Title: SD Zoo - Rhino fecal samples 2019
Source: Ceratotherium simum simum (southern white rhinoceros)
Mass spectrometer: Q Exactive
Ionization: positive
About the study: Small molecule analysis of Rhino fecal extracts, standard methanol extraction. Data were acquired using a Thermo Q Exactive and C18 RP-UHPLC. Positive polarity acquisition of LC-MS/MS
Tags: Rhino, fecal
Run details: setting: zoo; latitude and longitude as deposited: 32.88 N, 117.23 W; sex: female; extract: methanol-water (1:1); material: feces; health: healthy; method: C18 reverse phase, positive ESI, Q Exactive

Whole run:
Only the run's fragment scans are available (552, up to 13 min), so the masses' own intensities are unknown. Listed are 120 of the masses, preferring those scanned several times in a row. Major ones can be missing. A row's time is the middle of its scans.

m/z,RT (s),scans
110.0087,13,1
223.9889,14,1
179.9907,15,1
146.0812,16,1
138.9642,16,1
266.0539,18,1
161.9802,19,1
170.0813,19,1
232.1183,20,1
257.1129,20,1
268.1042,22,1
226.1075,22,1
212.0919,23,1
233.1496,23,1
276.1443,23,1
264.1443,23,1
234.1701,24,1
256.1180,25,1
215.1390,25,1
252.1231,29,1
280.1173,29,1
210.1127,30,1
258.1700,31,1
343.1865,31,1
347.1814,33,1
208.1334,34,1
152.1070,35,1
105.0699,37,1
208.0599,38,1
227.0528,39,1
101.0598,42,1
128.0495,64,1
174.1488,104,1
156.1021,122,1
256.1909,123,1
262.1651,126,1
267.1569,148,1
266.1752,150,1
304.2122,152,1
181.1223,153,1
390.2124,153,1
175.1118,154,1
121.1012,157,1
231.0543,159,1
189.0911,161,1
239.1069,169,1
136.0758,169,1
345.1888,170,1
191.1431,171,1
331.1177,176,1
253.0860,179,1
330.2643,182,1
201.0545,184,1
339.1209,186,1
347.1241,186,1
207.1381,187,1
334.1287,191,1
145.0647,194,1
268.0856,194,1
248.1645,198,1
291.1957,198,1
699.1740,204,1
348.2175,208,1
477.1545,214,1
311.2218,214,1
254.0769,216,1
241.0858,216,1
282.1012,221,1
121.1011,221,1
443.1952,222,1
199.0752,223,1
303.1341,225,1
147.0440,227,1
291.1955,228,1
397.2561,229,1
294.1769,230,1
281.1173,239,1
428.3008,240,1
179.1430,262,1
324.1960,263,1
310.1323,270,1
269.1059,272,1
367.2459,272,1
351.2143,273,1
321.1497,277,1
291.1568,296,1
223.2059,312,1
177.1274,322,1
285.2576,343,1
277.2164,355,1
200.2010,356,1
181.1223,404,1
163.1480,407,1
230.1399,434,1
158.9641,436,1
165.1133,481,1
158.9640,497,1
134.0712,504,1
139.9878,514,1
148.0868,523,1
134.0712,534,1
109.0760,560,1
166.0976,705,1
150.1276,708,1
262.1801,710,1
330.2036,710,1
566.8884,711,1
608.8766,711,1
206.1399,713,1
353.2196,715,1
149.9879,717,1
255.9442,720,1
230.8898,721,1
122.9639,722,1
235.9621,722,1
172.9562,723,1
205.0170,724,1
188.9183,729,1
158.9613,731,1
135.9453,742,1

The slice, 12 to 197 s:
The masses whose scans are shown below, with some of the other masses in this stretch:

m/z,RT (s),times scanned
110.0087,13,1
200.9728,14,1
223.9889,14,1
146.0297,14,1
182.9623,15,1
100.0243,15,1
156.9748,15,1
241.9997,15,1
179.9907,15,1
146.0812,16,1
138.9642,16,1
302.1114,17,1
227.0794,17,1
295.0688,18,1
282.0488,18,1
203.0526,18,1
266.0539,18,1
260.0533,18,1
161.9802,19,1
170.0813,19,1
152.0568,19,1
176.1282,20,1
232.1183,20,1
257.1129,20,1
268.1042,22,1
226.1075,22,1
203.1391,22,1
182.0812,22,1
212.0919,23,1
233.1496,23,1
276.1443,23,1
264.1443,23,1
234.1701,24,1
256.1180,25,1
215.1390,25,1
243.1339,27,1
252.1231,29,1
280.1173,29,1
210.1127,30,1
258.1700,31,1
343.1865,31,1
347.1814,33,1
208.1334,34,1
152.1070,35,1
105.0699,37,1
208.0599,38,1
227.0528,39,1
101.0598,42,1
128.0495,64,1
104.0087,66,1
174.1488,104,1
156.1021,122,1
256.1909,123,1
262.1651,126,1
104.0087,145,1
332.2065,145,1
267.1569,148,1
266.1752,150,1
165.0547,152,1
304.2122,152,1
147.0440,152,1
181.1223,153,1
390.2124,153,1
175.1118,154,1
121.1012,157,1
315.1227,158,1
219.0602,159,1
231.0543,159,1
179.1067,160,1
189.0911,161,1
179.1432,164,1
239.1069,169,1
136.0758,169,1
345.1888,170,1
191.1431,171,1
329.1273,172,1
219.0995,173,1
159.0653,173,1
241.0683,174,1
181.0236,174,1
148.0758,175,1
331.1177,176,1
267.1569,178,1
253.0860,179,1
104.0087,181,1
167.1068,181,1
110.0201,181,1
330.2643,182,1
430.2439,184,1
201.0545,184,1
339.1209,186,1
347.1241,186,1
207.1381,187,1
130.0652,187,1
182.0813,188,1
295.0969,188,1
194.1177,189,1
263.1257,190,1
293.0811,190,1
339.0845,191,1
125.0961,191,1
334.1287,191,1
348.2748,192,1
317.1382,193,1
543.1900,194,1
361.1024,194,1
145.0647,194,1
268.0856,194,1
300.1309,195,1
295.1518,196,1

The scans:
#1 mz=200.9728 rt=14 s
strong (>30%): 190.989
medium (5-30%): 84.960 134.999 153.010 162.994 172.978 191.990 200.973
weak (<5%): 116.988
Likely calcium adduct ion: CaC8H3NO3+. Estimated probability 0.93.

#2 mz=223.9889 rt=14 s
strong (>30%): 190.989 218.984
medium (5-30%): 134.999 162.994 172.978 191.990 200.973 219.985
Reads as metal adduct ion. Estimated probability 0.58.

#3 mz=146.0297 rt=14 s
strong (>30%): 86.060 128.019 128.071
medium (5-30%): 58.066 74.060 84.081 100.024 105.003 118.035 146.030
Likely magnesium adduct ion: MgC3H8NO4+. A better scan would help confirm this. Estimated probability 0.94.

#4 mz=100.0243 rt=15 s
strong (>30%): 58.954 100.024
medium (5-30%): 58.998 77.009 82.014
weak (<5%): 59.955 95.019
Likely magnesium adduct ion: MgC2H6NO2+. Estimated probability 0.74.

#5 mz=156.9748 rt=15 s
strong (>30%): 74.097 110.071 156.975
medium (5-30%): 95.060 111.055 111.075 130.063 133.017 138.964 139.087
Neutral losses: H2O to 138.964.

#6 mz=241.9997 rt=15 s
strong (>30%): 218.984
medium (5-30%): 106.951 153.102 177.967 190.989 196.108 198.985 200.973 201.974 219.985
Reads as inorganic or metal-containing ion. Estimated probability 0.80.

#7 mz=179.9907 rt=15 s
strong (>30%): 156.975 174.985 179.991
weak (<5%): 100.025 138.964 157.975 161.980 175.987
Reads as inorganic or metal-containing ion. Estimated probability 0.80.

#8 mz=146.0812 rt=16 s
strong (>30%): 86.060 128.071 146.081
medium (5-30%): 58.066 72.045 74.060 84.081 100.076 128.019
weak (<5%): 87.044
Composition C6H12NO3+; not identified further. Estimated probability 0.99.
Possible structures for C6H13NO4 [M+H-H2O]+ (probability):
0.07 3-(methylamino)oxane-2,4,5-triol, CNC1C(O)OCC(O)C1O (in silico)
0.05 2,3,4-trihydroxy-5-(methylamino)pentanal, CNCC(O)C(O)C(O)C=O
0.03 4-(methylamino)oxane-2,3,5-triol, CNC1C(O)COC(O)C1O
0.03 5-(methylaminomethyl)oxolane-2,3,4-triol, CNCC1OC(O)C(O)C1O
0.03 CNC(C=O)C(O)C(O)CO (in silico)
0.79 other
Assigned peaks:
58.066: C3H8N+
72.045: C3H6NO+
74.060: C3H8NO+
84.081: C5H10N+
86.060: C4H8NO+
87.044: C4H7O2+
100.076: C5H10NO+
128.071: C6H10NO2+
146.081: C6H12NO3+ (precursor)

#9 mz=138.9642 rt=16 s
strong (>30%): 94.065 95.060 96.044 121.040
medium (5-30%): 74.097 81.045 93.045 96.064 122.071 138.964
No confident match or formula.

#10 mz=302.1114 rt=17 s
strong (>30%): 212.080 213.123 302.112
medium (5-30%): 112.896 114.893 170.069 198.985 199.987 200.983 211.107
Neutral losses: C5H8O4 to 170.069.

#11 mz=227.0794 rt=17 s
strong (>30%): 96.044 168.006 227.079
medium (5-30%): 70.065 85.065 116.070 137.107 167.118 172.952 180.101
C8H16KN2O3+; most likely C8H16N2O3 as [M+K]+. No structure assigned. Another ion of the same compound would help confirm this. Estimated probability 0.76.
Assigned peaks:
70.065: C4H8N+
85.065: C5H9O+
96.044: C5H6NO+
116.070: C5H10NO2+
137.107: C8H13N2+
168.006: C5H7KNO3+
227.079: C8H16KN2O3+ (precursor)

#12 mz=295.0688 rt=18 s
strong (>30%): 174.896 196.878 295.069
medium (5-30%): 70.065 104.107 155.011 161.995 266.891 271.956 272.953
Small ions: 104.107 C5H14NO+, 70.065 C4H8N+. Possible markers: 104.107 (choline).

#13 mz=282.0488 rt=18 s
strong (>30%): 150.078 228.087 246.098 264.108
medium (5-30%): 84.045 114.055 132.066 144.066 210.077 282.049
Small ions: 150.078 C6H8N5+, 144.066 C6H10NO3+, 132.066 C5H10NO3+, 114.055 C5H8NO2+, 84.045 C4H6NO+.

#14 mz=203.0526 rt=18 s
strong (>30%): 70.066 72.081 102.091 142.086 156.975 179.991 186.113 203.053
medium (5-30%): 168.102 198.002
Unknown.

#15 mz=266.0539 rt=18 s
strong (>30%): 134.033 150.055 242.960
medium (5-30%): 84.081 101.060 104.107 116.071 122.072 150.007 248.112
Tentatively Deoxycytidine, N=c1ccn(C2CC(O)C(CO)O2)c(O)n1 (C9H13N3O4, [M+K]+). Estimated probability 0.56.
Possible structures for C9H13N3O4 [M+K]+ (probability):
0.56 Deoxycytidine, N=c1ccn(C2CC(O)C(CO)O2)c(O)n1
0.44 other
Assigned peaks:
84.081: C5H10N+
101.060: C5H9O2+
116.071: C5H10NO2+
122.072: C6H8N3+
150.007: C4H5KN3O+
150.055: C8H8NO2+

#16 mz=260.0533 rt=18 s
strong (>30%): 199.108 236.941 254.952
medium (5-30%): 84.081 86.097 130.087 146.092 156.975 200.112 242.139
No annotation.

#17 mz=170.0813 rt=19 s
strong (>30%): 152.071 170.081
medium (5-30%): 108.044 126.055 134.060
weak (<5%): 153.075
Likely pyridoxine, Cc1ncc(CO)c(CO)c1O (C8H11NO3, [M+H]+). Estimated probability 0.80. Class: Pyridines and derivatives.
Possible structures for C8H11NO3 [M+H]+ (probability):
0.80 pyridoxine, Cc1ncc(CO)c(CO)c1O
0.20 other
Assigned peaks:
108.044: C6H6NO+
126.055: C6H8NO2+
134.060: C8H8NO+
152.071: C8H10NO2+
170.081: C8H12NO3+ (precursor)

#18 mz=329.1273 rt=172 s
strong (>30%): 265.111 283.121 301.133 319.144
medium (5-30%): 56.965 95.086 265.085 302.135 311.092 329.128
Neutral losses: CO to 301.133, CH2O2 to 283.121, CH2O2 + H2O to 265.111. Small ions: 95.086 C7H11+.

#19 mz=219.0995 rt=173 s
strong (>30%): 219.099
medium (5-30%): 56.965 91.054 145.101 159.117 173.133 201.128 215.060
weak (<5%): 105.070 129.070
Composition C11H16NaO3+; not identified further. Another ion of the same compound would help confirm this.

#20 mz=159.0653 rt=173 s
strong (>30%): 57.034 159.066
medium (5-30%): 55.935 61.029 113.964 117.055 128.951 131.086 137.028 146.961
Tentative composition C7H11O4+. May be an in-source fragment. Estimated probability 0.82.
Assigned peaks:
57.034: C3H5O+
61.029: C2H5O2+
117.055: C5H9O3+
159.066: C7H11O4+ (precursor)

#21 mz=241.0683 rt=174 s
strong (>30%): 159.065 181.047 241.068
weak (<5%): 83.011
Likely triacetin, CC(=O)OCC(COC(C)=O)OC(C)=O (C9H14O6, [M+Na]+). Estimated probability 0.89. Class: Glycerolipids.
Possible structures for C9H14O6 [M+Na]+ (probability):
0.89 triacetin, CC(=O)OCC(COC(C)=O)OC(C)=O
0.11 other
Assigned peaks:
83.011: C2H4NaO2+
159.065: C7H11O4+
181.047: C7H10NaO4+
241.068: C9H14NaO6+ (precursor)

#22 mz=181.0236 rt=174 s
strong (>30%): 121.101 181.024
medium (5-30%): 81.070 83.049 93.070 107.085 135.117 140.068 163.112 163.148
Not annotated.

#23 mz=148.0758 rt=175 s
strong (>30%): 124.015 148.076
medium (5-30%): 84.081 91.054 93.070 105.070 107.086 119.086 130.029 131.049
Tentative composition C9H10NO+.

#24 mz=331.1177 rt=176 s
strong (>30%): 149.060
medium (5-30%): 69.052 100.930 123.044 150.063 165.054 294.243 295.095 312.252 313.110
Tentative composition C18H19O6+. Another ion of the same compound would help confirm this. Estimated probability 0.74.
Assigned peaks:
123.044: C7H7O2+
149.060: C9H9O2+
165.054: C9H9O3+

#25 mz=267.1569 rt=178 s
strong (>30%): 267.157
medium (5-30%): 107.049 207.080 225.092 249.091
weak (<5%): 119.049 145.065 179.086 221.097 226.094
Composition C13H24NaO4+; not identified further. Another ion of the same compound would help confirm this.

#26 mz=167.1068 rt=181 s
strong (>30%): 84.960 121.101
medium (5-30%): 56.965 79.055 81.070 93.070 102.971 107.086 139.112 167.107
Composition C10H15O2+; not identified further.

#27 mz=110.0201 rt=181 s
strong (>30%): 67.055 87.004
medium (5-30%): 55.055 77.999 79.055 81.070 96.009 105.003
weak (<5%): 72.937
Not annotated.

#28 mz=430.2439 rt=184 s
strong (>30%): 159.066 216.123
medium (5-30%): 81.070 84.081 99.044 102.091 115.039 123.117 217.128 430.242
Likely COC(=O)CCC(=O)OCCN1C(C)(C)CC(OC(=O)CCC(=O)OC)CC1(C)C (C21H35NO8, [M+H]+). Estimated probability 0.77. Class: Carboxylic acids and derivatives.
Possible structures for C21H35NO8 [M+H]+ (probability):
0.77 COC(=O)CCC(=O)OCCN1C(C)(C)CC(OC(=O)CCC(=O)OC)CC1(C)C
0.23 other
Assigned peaks:
81.070: C6H9+
84.081: C5H10N+ tetrahydropyridinium (piperidine type)
99.044: C5H7O2+
102.091: C5H12NO+
115.039: C5H7O3+ (*C(=O)CCC(=O)OC)
123.117: C9H15+
159.066: C7H11O4+ (*CCOC(=O)CCC(=O)OC)
216.123: C10H18NO4+
430.242: C21H36NO8+ (precursor)

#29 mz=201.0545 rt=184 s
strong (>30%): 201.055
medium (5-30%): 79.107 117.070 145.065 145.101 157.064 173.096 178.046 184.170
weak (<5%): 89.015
Tentative composition C12H9O3+.

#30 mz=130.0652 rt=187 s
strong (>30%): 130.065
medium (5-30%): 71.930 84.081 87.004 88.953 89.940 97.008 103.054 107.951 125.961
Tentative composition C9H8N+.

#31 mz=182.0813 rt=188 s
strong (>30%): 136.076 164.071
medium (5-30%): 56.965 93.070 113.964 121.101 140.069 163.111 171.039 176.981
C9H12NO3+; most likely C9H11NO3 as [M+H]+. No structure assigned. Estimated probability 0.84.
Possible structures for C9H11NO3 [M+H]+ (probability):
0.13 Tyrosine, NC(Cc1ccc(O)cc1)C(=O)O
0.87 other
Assigned peaks:
93.070: C7H9+
136.076: C8H10NO+
164.071: C9H10NO2+

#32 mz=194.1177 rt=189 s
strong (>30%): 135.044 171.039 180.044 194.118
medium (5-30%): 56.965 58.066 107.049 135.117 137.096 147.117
C11H16NO2+; most likely C11H15NO2 as [M+H]+. No structure assigned. Estimated probability 0.78.
Assigned peaks:
58.066: C3H8N+
107.049: C7H7O+
135.044: C8H7O2+
135.117: C10H15+
137.096: C9H13O+
194.118: C11H16NO2+ (precursor)

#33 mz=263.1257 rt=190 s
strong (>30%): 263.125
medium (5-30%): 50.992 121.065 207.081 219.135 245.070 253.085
Tentative composition C13H20NaO4+. A better scan would help confirm this.

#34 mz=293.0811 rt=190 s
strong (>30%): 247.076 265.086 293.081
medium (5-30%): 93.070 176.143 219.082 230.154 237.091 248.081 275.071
C18H13O4+; most likely C18H12O4 as [M+H]+. No structure assigned. Estimated probability 0.85.
Possible structures for C18H12O4 [M+H]+ (probability):
0.45 Polyporic acid, O=C1C(O)=C(c2ccccc2)C(=O)C(O)=C1c1ccccc1
0.16 Tanshinol A, Cc1coc2c1C(=O)C(=O)c1c-2ccc2c(CO)cccc12
0.05 2,3-dihydroxy-2,3-dihydrochrysene-1,4-dione, O=C1c2ccc3c(ccc4ccccc43)c2C(=O)C(O)C1O
0.34 other
Assigned peaks:
219.082: C16H11O+
237.091: C16H13O2+
247.076: C17H11O2+
265.086: C17H13O3+
275.071: C18H11O3+
293.081: C18H13O4+ (precursor)

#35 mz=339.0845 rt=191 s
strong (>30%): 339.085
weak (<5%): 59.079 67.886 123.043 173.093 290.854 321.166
Tentative composition C17H16NaO6+. A better scan would help confirm this.

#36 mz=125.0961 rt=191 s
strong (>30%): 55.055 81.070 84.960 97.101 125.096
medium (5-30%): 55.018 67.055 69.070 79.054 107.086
C8H13O+; most likely C8H12O as [M+H]+. No structure assigned. Estimated probability 0.79.
Assigned peaks:
55.018: C3H3O+
55.055: C4H7+
67.055: C5H7+
69.070: C5H9+
79.054: C6H7+
81.070: C6H9+
97.101: C7H13+
107.086: C8H11+
125.096: C8H13O+ (precursor)

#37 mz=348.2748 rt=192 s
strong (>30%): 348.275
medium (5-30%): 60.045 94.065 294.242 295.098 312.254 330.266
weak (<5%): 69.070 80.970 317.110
Tentative composition C18H38NO5+. A better scan would help confirm this.

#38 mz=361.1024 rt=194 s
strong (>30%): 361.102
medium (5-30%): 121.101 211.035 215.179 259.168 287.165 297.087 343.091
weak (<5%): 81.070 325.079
Neutral losses: H2O to 343.091, CH2O2 + H2O to 297.087. Small ions: 121.101 C9H13+, 81.070 C6H9+.

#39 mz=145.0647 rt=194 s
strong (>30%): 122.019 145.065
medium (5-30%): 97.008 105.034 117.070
Composition C10H9O+; not identified further. May be an in-source fragment. Some main peaks are unassigned, so the spectrum may be mixed.

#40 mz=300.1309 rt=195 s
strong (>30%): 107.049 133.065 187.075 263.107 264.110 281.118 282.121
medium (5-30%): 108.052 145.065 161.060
Tentatively Enterolactone, O=C1OCC(Cc2cccc(O)c2)C1Cc1cccc(O)c1 (C18H18O4, [M+H]+). The selected precursor is its M+1 isotope peak. Estimated probability 0.52.

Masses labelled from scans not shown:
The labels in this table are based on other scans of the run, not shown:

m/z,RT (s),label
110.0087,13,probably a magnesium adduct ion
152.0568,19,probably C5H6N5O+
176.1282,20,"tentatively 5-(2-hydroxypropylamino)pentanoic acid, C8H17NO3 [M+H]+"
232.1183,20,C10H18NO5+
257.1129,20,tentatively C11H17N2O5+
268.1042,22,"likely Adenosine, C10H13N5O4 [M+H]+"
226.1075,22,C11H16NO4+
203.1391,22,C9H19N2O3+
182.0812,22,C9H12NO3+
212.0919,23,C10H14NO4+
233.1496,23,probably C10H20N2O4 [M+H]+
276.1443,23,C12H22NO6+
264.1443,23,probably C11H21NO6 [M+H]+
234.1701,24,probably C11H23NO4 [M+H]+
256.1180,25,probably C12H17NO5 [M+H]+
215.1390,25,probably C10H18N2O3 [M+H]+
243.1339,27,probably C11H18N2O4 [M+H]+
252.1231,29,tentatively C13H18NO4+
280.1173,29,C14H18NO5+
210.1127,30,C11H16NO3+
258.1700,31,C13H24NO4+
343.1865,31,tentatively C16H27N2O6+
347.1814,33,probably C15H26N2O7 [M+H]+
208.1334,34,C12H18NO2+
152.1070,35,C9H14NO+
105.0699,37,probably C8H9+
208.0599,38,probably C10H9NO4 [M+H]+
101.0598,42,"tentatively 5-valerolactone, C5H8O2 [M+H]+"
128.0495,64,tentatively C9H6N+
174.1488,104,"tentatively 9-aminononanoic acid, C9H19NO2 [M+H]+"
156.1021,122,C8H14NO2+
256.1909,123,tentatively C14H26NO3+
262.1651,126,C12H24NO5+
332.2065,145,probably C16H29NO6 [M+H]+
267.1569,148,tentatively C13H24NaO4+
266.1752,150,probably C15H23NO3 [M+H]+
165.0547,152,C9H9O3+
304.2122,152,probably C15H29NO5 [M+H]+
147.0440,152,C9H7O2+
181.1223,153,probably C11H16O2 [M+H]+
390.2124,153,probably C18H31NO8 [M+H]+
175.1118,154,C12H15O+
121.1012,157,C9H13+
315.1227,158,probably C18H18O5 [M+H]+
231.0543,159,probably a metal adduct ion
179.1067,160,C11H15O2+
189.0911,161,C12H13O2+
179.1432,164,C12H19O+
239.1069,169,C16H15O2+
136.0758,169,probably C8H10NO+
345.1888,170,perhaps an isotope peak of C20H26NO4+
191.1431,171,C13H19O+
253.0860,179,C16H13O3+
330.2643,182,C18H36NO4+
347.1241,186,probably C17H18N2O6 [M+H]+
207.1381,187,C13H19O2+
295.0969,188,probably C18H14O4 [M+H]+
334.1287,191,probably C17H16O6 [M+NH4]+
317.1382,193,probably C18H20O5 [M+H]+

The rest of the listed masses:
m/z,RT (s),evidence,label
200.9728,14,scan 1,probably a calcium adduct ion
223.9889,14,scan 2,probably a metal adduct ion
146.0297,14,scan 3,probably a magnesium adduct ion
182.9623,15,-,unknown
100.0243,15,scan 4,probably a magnesium adduct ion
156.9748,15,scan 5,unknown
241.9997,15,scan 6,probably an inorganic or metal-containing ion
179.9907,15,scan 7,probably an inorganic or metal-containing ion
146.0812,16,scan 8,C6H12NO3+
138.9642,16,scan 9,unknown
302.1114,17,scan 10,unknown
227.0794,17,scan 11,probably C8H16N2O3 [M+K]+
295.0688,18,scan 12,unknown
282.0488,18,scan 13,unknown
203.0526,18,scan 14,unknown
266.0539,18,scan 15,"tentatively Deoxycytidine, C9H13N3O4 [M+K]+"
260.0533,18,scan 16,unknown
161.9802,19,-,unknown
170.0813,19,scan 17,"likely pyridoxine, C8H11NO3 [M+H]+"
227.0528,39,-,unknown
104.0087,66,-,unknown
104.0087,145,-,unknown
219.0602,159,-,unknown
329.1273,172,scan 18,unknown
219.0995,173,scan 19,probably C11H16NaO3+
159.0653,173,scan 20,tentatively C7H11O4+
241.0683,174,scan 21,"likely triacetin, C9H14O6 [M+Na]+"
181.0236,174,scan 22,unknown
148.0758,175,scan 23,tentatively C9H10NO+
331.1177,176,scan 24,tentatively C18H19O6+
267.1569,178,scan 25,probably C13H24NaO4+
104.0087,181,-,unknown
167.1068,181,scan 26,probably C10H15O2+
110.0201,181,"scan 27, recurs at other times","unknown (perhaps background, or a peak's tail)"
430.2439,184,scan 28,"likely COC(=O)CCC(=O)OCCN1C(C)(C)CC(OC(=O)CCC(=O)OC)CC1(C)C, C21H35NO8 [M+H]+, usually a lab contaminant"
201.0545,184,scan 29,tentatively C12H9O3+
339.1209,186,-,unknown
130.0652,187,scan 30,tentatively C9H8N+
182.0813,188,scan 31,probably C9H11NO3 [M+H]+
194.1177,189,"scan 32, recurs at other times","probably C11H15NO2 [M+H]+ (perhaps background, or a peak's tail)"
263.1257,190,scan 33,tentatively C13H20NaO4+
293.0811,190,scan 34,probably C18H12O4 [M+H]+
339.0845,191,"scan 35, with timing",probably [M+Na]+ of the molecule that gives 334.1287 (C17H16O6)
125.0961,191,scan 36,probably C8H12O [M+H]+
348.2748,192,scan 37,tentatively C18H38NO5+
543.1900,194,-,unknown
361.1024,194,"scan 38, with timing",probably [M+2Na-H]+ of the molecule that gives 317.1382 (C18H20O5)
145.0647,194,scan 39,probably C10H9O+ (the spectrum may be mixed)
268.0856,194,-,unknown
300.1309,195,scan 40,perhaps an isotope peak of C18H19O4+
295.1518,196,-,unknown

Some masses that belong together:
- At 191 s, 2 masses probably come from one molecule, C17H16O6: 334.1287 [M+NH4]+ and 339.0845 [M+Na]+.
- At 193 s, 2 masses probably come from one molecule, C18H20O5: 317.1382 [M+H]+ and 361.1024 [M+2Na-H]+.